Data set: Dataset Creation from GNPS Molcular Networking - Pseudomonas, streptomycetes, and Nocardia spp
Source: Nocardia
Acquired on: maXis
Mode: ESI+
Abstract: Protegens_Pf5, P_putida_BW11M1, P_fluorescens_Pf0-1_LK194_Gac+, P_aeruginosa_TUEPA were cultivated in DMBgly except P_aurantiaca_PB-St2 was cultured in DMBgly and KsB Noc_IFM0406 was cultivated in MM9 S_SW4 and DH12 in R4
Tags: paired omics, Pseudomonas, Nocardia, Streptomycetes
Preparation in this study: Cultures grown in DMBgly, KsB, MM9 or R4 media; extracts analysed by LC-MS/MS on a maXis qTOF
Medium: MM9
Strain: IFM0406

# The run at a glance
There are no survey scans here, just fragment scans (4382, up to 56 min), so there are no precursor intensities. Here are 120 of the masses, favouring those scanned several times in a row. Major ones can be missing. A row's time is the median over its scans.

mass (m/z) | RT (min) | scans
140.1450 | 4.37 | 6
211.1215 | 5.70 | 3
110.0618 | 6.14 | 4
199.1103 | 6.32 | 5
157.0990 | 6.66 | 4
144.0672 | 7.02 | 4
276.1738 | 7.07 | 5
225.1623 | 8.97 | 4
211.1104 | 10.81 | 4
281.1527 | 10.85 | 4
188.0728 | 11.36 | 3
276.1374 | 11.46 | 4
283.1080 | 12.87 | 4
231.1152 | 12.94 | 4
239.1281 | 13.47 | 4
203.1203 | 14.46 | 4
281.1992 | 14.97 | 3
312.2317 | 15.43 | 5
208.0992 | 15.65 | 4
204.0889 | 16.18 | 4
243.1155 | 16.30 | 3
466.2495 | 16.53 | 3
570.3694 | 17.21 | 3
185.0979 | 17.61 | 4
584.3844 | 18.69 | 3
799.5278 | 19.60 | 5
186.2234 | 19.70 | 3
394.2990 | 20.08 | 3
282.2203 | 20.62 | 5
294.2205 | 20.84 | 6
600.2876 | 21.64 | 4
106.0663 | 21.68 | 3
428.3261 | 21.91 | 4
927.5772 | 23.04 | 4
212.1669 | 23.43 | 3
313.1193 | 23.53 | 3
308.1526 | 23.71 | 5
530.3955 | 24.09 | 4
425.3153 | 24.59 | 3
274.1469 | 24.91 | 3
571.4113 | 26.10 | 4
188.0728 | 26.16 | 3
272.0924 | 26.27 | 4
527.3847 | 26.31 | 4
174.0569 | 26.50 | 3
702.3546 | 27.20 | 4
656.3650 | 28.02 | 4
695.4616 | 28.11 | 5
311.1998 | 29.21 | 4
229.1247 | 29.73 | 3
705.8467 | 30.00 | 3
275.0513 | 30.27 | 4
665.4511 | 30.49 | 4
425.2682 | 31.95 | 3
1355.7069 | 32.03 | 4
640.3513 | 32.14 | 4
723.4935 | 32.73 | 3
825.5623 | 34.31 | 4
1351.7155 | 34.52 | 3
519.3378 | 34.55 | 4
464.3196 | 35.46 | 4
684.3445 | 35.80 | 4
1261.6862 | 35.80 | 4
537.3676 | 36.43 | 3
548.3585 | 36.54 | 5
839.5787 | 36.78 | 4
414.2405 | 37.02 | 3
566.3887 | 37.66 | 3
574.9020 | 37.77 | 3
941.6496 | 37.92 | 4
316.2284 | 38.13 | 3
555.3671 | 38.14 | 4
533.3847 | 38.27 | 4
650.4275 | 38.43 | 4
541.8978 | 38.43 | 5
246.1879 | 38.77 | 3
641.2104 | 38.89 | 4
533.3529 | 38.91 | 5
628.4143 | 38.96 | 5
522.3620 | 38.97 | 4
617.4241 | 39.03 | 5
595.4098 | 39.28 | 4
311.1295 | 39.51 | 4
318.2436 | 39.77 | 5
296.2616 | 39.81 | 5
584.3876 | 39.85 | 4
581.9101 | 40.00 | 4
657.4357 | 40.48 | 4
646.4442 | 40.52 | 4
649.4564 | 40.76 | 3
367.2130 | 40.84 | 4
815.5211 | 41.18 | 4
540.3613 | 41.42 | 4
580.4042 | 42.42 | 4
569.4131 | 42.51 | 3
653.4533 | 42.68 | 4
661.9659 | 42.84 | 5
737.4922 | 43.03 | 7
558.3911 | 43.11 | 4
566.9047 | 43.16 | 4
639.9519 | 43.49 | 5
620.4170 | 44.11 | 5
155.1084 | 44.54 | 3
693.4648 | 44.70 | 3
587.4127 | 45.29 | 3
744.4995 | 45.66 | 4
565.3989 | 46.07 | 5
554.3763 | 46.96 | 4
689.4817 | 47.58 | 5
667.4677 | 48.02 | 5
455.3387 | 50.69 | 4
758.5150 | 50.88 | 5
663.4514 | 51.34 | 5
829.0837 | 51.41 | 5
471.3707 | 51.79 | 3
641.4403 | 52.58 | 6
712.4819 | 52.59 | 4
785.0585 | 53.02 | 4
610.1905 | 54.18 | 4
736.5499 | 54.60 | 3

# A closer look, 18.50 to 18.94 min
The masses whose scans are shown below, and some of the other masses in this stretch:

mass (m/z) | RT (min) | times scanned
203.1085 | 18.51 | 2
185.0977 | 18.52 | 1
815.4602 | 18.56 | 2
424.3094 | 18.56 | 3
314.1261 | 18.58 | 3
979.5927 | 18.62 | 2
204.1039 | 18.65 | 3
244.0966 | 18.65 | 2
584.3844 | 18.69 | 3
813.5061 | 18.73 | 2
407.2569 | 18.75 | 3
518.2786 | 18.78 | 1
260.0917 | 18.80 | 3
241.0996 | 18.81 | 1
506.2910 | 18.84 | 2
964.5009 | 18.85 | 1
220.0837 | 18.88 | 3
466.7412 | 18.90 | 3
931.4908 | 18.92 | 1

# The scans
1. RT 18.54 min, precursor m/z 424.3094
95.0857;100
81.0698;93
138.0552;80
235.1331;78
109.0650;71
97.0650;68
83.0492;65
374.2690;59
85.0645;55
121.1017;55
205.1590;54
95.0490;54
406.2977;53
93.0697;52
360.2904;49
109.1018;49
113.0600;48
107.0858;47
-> The ion is C24H42NO5+.
Peaks:
- 81.0698 C6H9+
- 83.0492 C5H7O+
- 85.0645 C5H9O+
- 93.0697 C7H9+
- 95.0490 C6H7O+
- 95.0857 C7H11+
- 97.0650 C6H9O+
- 107.0858 C8H11+
- 109.0650 C7H9O+
- 109.1018 C8H13+
- 113.0600 C6H9O2+
- 121.1017 C9H13+
- 138.0552 C7H8NO2+
- 205.1590 C14H21O+
- 235.1331 C14H19O3+
- 360.2904 C23H38NO2+
- 374.2690 C23H36NO3+
- 406.2977 C24H40NO4+

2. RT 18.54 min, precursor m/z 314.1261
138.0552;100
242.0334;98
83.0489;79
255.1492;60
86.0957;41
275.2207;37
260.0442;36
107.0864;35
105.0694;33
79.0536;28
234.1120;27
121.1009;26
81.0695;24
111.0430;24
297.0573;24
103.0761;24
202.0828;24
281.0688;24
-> Best ion formula, uncertain: C14H20NO7+. This spectrum alone may not be enough to confirm it.
Peaks:
- 79.0536 C6H7+
- 81.0695 C6H9+
- 83.0489 C5H7O+
- 86.0957 C5H12N+
- 103.0761 C5H11O2+
- 105.0694 C8H9+
- 107.0864 C8H11+
- 111.0430 C6H7O2+
- 121.1009 C9H13+
- 138.0552 C7H8NO2+
- 234.1120 C13H16NO3+
Chance of each structure for C14H19NO7 [M+H]+:
- Tyramine glucuronide, NCCc1ccc(OC2OC(C(=O)O)C(O)C(O)C2O)cc1 0.18
- other 0.82

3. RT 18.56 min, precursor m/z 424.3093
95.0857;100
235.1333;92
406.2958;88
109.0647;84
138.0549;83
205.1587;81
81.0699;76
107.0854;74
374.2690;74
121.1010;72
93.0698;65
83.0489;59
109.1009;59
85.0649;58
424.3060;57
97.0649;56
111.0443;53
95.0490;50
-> The ion is C24H42NO5+.
Peaks:
- 81.0699 C6H9+
- 83.0489 C5H7O+
- 85.0649 C5H9O+
- 93.0698 C7H9+
- 95.0490 C6H7O+
- 95.0857 C7H11+
- 97.0649 C6H9O+
- 107.0854 C8H11+
- 109.0647 C7H9O+
- 109.1009 C8H13+
- 111.0443 C6H7O2+
- 121.1010 C9H13+
- 138.0549 C7H8NO2+
- 205.1587 C14H21O+
- 235.1333 C14H19O3+
- 374.2690 C23H36NO3+
- 406.2958 C24H40NO4+
- 424.3060 C24H42NO5+ (precursor)

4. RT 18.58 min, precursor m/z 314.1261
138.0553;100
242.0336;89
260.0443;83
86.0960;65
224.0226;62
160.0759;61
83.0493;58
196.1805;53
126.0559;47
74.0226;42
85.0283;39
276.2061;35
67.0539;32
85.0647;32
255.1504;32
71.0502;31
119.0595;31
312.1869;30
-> Low-mass fragments fit 126.0559 C6H8NO2+, 86.0960 C5H12N+, 85.0283 C4H5O2+, 74.0226 C2H4NO2+, 71.0502 C4H7O+, 67.0539 C5H7+. Commonly read as 86.0960 (leucine or isoleucine immonium), though other structures fit.

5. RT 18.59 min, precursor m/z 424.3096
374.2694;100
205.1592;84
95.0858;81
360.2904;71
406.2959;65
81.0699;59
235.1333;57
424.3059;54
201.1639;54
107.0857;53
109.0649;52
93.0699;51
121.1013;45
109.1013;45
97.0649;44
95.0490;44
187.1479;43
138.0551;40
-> Likely formula C24H41NO5 ([M+H]+, ion C24H42NO5+).
Peaks:
- 81.0699 C6H9+
- 93.0699 C7H9+
- 95.0490 C6H7O+
- 95.0858 C7H11+
- 97.0649 C6H9O+
- 107.0857 C8H11+
- 109.0649 C7H9O+
- 109.1013 C8H13+
- 121.1013 C9H13+
- 138.0551 C7H8NO2+
- 187.1479 C14H19+
- 201.1639 C15H21+
- 205.1592 C14H21O+
- 235.1333 C14H19O3+
- 360.2904 C23H38NO2+
- 374.2694 C23H36NO3+
- 406.2959 C24H40NO4+
- 424.3059 C24H42NO5+ (precursor)

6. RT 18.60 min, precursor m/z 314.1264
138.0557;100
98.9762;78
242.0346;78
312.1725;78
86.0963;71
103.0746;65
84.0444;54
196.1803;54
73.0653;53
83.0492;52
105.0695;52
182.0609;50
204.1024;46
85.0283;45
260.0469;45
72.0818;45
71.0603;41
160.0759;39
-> Low-mass fragments fit 138.0557 C7H8NO2+, 105.0695 C8H9+, 86.0963 C5H12N+, 85.0283 C4H5O2+, 84.0444 C4H6NO+, 73.0653 C4H9O+, 72.0818 C4H10N+, 71.0603 C3H7N2+. Commonly read as 86.0963 (leucine or isoleucine immonium), 84.0444 (glutamate or glutamine fragment), though other structures fit.

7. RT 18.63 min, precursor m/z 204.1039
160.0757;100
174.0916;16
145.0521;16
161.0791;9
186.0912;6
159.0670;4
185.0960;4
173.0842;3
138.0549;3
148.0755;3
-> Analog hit: 2-(hydroxymethyl)-6-methoxy-4-methyl-2H,3H-furo[3,2-c]quinolin-5-ium | COc1cccc2c3c(c(C)nc12)CC(CO)O3 | [M+H]+ | delta -42.0106 | -C2H2O. That gives C12H13NO2 ([M+H]+). The scaffold is a hypothesis.
Peaks:
- 145.0521 C9H7NO+•
- 148.0755 C9H10NO+
- 160.0757 C10H10NO+
- 174.0916 C11H12NO+
- 186.0912 C12H12NO+

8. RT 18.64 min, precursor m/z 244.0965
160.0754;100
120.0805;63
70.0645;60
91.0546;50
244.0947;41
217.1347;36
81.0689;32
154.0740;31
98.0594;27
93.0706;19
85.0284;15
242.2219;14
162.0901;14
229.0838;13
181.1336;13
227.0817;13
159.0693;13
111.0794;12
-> Likely formula C12H15NO3 ([M+Na]+, ion C12H15NNaO3+).
Peaks:
- 70.0645 C4H8N+
- 81.0689 C6H9+
- 85.0284 C4H5O2+
- 91.0546 C7H7+
- 93.0706 C7H9+
- 98.0594 C5H8NO+
- 111.0794 C7H11O+
- 120.0805 C8H10N+
- 160.0754 C10H10NO+
- 162.0901 C8H13NNaO+
- 244.0947 C12H15NNaO3+ (precursor)

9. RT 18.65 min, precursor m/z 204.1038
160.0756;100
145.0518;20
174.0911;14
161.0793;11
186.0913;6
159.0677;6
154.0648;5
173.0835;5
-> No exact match. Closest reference: 2-(hydroxymethyl)-6-methoxy-4-methyl-2H,3H-furo[3,2-c]quinolin-5-ium, COc1cccc2c3c(c(C)nc12)CC(CO)O3 ([M+H]+ 246.1125), shifted by -42.0106 (-C2H2O). That gives C12H13NO2 ([M+H]+). The formula is firmer than the structure.
Peaks:
- 145.0518 C9H7NO+•
- 160.0756 C10H10NO+
- 174.0911 C11H12NO+
- 186.0913 C12H12NO+

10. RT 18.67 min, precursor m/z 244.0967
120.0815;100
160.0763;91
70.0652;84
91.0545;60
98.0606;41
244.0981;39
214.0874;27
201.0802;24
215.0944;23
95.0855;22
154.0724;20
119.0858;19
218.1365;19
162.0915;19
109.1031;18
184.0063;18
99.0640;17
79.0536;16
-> Best ion formula, uncertain: C12H15NNaO3+.
Peaks:
- 70.0652 C4H8N+
- 79.0536 C6H7+
- 91.0545 C7H7+
- 95.0855 C7H11+
- 98.0606 C5H8NO+
- 119.0858 C9H11+
- 120.0815 C8H10N+
- 160.0763 C10H10NO+
- 162.0915 C10H12NO+

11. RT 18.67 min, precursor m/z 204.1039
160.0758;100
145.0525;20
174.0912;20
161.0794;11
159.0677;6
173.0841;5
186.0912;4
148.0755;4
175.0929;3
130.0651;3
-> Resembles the [M+H]+ spectrum of 2-(hydroxymethyl)-6-methoxy-4-methyl-2H,3H-furo[3,2-c]quinolin-5-ium (COc1cccc2c3c(c(C)nc12)CC(CO)O3, m/z 246.1125); the precursor differs by -C2H2O. Ion C12H14NO2+, neutral C12H13NO2. Treat the relationship as a lead only.
Peaks:
- 130.0651 C9H8N+
- 145.0525 C9H7NO+•
- 148.0755 C9H10NO+
- 160.0758 C10H10NO+
- 174.0912 C11H12NO+
- 186.0912 C12H12NO+

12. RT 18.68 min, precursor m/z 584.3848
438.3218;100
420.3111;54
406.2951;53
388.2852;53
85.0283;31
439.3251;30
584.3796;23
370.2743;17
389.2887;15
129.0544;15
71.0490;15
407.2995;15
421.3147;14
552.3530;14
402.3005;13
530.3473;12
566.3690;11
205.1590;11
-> Likely formula C31H53NO9 ([M+H]+, ion C31H54NO9+).
Peaks:
- 71.0490 C4H7O+
- 85.0283 C4H5O2+
- 129.0544 C6H9O3+
- 205.1590 C14H21O+
- 388.2852 C24H38NO3+
- 402.3005 C25H40NO3+
- 406.2951 C24H40NO4+
- 420.3111 C25H42NO4+
- 438.3218 C25H44NO5+
- 530.3473 C31H48NO6+
- 552.3530 C30H50NO8+
- 566.3690 C31H52NO8+
- 584.3796 C31H54NO9+ (precursor)

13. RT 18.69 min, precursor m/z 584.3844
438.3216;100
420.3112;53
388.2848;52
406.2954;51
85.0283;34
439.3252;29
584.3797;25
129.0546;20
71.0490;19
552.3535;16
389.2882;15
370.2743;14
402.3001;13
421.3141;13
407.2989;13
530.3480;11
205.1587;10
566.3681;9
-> Likely formula C31H53NO9 ([M+H]+, ion C31H54NO9+).
Peaks:
- 71.0490 C4H7O+
- 85.0283 C4H5O2+
- 129.0546 C6H9O3+
- 205.1587 C14H21O+
- 388.2848 C24H38NO3+
- 402.3001 C25H40NO3+
- 406.2954 C24H40NO4+
- 420.3112 C25H42NO4+
- 438.3216 C25H44NO5+
- 530.3480 C31H48NO6+
- 552.3535 C30H50NO8+
- 566.3681 C31H52NO8+
- 584.3797 C31H54NO9+ (precursor)

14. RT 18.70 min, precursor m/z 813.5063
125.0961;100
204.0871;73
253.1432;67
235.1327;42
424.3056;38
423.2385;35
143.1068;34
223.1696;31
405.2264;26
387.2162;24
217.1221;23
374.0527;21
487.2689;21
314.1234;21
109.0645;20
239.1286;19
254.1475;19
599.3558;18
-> Likely formula C43H72O14 ([M+H]+, ion C43H73O14+).
Peaks:
- 109.0645 C7H9O+
- 125.0961 C8H13O+
- 143.1068 C8H15O2+
- 217.1221 C14H17O2+
- 223.1696 C14H23O2+
- 235.1327 C14H19O3+
- 239.1286 C13H19O4+
- 253.1432 C14H21O4+
- 387.2162 C23H31O5+
- 405.2264 C23H33O6+
- 423.2385 C23H35O7+

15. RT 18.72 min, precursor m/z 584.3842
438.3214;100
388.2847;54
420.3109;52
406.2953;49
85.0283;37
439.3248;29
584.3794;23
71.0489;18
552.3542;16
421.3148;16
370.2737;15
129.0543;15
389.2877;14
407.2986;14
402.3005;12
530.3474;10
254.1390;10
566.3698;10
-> Likely formula C31H53NO9 ([M+H]+, ion C31H54NO9+).
Peaks:
- 71.0489 C4H7O+
- 85.0283 C4H5O2+
- 129.0543 C6H9O3+
- 254.1390 C13H20NO4+
- 388.2847 C24H38NO3+
- 402.3005 C25H40NO3+
- 406.2953 C24H40NO4+
- 420.3109 C25H42NO4+
- 438.3214 C25H44NO5+
- 530.3474 C31H48NO6+
- 552.3542 C30H50NO8+
- 566.3698 C31H52NO8+
- 584.3794 C31H54NO9+ (precursor)

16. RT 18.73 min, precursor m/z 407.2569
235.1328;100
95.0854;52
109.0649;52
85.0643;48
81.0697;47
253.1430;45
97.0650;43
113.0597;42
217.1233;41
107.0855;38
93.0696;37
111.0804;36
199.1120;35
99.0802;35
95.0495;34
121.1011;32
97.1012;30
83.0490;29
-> Low-mass fragments fit 121.1011 C9H13+, 107.0855 C8H11+, 97.1012 C7H13+, 95.0854 C7H11+, 93.0696 C7H9+, 81.0697 C6H9+. Candidate ion formulas, none certain: C22H35N2O5+ 0.18.

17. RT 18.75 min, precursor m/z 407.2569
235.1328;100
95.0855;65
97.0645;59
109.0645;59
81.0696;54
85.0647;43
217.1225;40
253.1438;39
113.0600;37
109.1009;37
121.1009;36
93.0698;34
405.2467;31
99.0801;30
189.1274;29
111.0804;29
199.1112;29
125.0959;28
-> Low-mass fragments fit 121.1009 C9H13+, 109.1009 C8H13+, 95.0855 C7H11+, 93.0698 C7H9+, 81.0696 C6H9+. Candidate ion formulas, none certain: C22H35N2O5+ 0.18.

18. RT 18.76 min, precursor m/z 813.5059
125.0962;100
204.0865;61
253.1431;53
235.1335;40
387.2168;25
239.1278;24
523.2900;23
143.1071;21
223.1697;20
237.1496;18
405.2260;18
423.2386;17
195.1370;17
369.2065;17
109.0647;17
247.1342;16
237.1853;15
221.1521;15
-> Likely formula C43H72O14 ([M+H]+, ion C43H73O14+).
Peaks:
- 109.0647 C7H9O+
- 125.0962 C8H13O+
- 143.1071 C8H15O2+
- 195.1370 C12H19O2+
- 221.1521 C14H21O2+
- 223.1697 C14H23O2+
- 235.1335 C14H19O3+
- 237.1496 C14H21O3+
- 237.1853 C15H25O2+
- 239.1278 C13H19O4+
- 247.1342 C15H19O3+
- 253.1431 C14H21O4+
- 369.2065 C23H29O4+
- 387.2168 C23H31O5+
- 405.2260 C23H33O6+
- 423.2386 C23H35O7+
- 523.2900 C28H43O9+

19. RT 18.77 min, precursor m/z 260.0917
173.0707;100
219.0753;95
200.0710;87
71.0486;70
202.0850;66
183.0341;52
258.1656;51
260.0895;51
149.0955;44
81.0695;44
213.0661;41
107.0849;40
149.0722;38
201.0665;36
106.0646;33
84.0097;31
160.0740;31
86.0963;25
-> Low-mass fragments fit 106.0646 C7H8N+, 81.0695 C6H9+.

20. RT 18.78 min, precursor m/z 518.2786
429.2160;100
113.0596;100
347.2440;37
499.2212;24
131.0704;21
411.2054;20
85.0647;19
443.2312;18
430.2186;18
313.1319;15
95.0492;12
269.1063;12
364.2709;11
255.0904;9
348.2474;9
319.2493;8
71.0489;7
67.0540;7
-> Low-mass fragments fit 67.0540 C5H7+. Candidate ion formulas, none certain: C28H40NO8+ 0.38.

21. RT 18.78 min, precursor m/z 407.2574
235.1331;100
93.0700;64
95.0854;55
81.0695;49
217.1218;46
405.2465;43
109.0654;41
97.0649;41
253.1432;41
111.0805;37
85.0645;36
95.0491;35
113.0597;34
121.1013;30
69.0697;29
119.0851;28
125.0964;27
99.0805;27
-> Low-mass fragments fit 121.1013 C9H13+, 119.0851 C9H11+, 109.0654 C7H9O+, 95.0854 C7H11+, 93.0700 C7H9+, 81.0695 C6H9+, 69.0697 C5H9+. Candidate ion formulas, none certain: C22H35N2O5+ 0.25.

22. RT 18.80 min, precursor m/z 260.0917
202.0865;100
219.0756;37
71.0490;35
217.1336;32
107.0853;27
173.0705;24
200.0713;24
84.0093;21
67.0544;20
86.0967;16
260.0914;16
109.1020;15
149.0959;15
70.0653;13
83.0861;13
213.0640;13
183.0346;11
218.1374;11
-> Best ion formula, uncertain: C12H15NNaO4+.
Peaks:
- 67.0544 C5H7+
- 70.0653 C4H8N+
- 71.0490 C4H7O+
- 83.0861 C6H11+
- 86.0967 C5H12N+
- 107.0853 C8H11+
- 109.1020 C8H13+
- 149.0959 C10H13O+
- 200.0713 C12H10NO2+
- 202.0865 C12H12NO2+
- 260.0914 C12H15NNaO4+ (precursor)
Chance of each structure for C12H15NO4 [M+Na]+:
- CC(=O)C1=C(C)NC(C)=C(C(C)=O)C1C(=O)O 0.10
- N-Acetyl-O-methyltyrosine, COc1ccc(CC(NC(C)=O)C(=O)O)cc1 0.04
- other 0.86

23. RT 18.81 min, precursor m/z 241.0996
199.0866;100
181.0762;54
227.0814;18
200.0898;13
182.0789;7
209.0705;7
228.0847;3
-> Likely formula C14H12N2O2 ([M+H]+, ion C14H13N2O2+).
Peaks:
- 181.0762 C12H9N2+
- 199.0866 C12H11N2O+
- 209.0705 C13H9N2O+
- 227.0814 C13H11N2O2+
Chance of each structure for C14H12N2O2 [M+H]+:
- COC(=O)c1cc2c([nH]c3ccccc32)c(C)n1 0.16
- other 0.84

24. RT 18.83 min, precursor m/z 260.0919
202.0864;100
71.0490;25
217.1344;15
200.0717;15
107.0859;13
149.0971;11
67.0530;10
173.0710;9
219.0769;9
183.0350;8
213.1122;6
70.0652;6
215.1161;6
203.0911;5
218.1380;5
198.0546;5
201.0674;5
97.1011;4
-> Best ion formula, uncertain: C12H15NNaO4+.
Peaks:
- 70.0652 C4H8N+
- 71.0490 C4H7O+
- 97.1011 C7H13+
- 107.0859 C8H11+
- 149.0971 C10H13O+
- 200.0717 C12H10NO2+
- 202.0864 C12H12NO2+

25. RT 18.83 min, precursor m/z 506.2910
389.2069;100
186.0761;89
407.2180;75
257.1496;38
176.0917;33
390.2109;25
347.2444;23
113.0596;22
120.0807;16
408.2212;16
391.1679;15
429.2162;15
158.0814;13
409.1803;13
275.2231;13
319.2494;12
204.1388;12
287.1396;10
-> Likely formula C26H39N3O7 ([M+H]+, ion C26H40N3O7+). Class: Peptidomimetics.
Peaks:
- 113.0596 C6H9O2+
- 120.0807 C8H10N+
- 158.0814 C7H12NO3+
- 176.0917 C7H14NO4+
- 186.0761 C8H12NO4+
- 204.1388 C13H18NO+
- 257.1496 C12H21N2O4+
- 275.2231 C15H31O4+
- 287.1396 C16H19N2O3+
- 319.2494 C17H35O5+
- 347.2444 C18H35O6+
- 389.2069 C21H29N2O5+
- 407.2180 C21H31N2O6+
- 429.2162 C24H31NO6+•

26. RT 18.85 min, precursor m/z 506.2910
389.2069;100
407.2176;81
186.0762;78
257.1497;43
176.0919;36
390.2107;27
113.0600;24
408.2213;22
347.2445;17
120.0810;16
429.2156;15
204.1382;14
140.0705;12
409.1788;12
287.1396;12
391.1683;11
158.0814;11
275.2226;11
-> Likely formula C26H39N3O7 ([M+H]+, ion C26H40N3O7+). Class: Peptidomimetics.
Peaks:
- 113.0600 C6H9O2+
- 120.0810 C8H10N+
- 140.0705 C7H10NO2+
- 158.0814 C7H12NO3+
- 176.0919 C7H14NO4+
- 186.0762 C8H12NO4+
- 204.1382 C13H18NO+
- 257.1497 C12H21N2O4+
- 275.2226 C15H31O4+
- 287.1396 C16H19N2O3+
- 347.2445 C18H35O6+
- 389.2069 C21H29N2O5+
- 407.2176 C21H31N2O6+
- 429.2156 C24H31NO6+•

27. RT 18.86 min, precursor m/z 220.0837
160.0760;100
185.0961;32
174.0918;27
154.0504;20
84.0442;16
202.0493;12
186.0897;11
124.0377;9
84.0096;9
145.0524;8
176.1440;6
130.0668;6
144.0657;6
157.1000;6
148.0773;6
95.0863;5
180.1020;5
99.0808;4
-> Low-mass fragments fit 144.0657 C6H10NO3+, 84.0442 C4H6NO+. Commonly read as 84.0442 (glutamate or glutamine fragment), though other structures fit.

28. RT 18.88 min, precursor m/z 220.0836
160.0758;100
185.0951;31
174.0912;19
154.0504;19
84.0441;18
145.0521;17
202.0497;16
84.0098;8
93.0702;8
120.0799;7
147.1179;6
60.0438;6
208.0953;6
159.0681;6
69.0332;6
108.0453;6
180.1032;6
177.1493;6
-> Low-mass fragments fit 84.0441 C4H6NO+, 60.0438 C2H6NO+. Commonly read as 84.0441 (glutamate or glutamine fragment), though other structures fit.

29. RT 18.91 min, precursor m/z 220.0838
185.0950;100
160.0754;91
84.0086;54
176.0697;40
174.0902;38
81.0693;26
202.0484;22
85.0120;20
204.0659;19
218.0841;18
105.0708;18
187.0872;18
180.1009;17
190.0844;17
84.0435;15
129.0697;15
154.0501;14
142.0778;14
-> Low-mass fragments fit 129.0697 C10H9+, 84.0086 C3H2NO2+, 81.0693 C6H9+.

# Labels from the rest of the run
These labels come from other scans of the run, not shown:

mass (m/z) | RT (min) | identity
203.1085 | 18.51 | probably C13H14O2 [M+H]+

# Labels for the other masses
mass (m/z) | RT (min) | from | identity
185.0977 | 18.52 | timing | probably [M+H-H2O]+ of the molecule that gives 203.1085 (C13H14O2)
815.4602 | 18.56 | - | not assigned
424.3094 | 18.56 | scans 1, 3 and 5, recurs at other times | probably C24H41NO5 [M+H]+ (perhaps background, or a peak's tail)
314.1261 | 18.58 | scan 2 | tentatively C14H20NO7+
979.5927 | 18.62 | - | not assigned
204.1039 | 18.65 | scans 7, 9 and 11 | probably C12H13NO2 [M+H]+
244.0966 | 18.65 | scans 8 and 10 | probably C12H15NO3 [M+Na]+
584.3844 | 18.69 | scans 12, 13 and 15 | probably C31H53NO9 [M+H]+
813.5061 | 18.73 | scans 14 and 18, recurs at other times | probably C43H72O14 [M+H]+ (perhaps background, or a peak's tail)
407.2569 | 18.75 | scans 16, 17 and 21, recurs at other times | not assigned (perhaps background, or a peak's tail)
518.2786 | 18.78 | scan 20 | not assigned
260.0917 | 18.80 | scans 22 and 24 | tentatively C12H15NNaO4+
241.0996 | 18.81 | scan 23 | probably C14H12N2O2 [M+H]+
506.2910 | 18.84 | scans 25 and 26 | probably C26H39N3O7 [M+H]+
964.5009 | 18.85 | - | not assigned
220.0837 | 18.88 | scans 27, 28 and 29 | not assigned
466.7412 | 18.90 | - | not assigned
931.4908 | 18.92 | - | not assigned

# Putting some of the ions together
- At 18.51 min, 2 masses probably come from one molecule, C13H14O2: 203.1085 [M+H]+ and 185.0977 [M+H-H2O]+.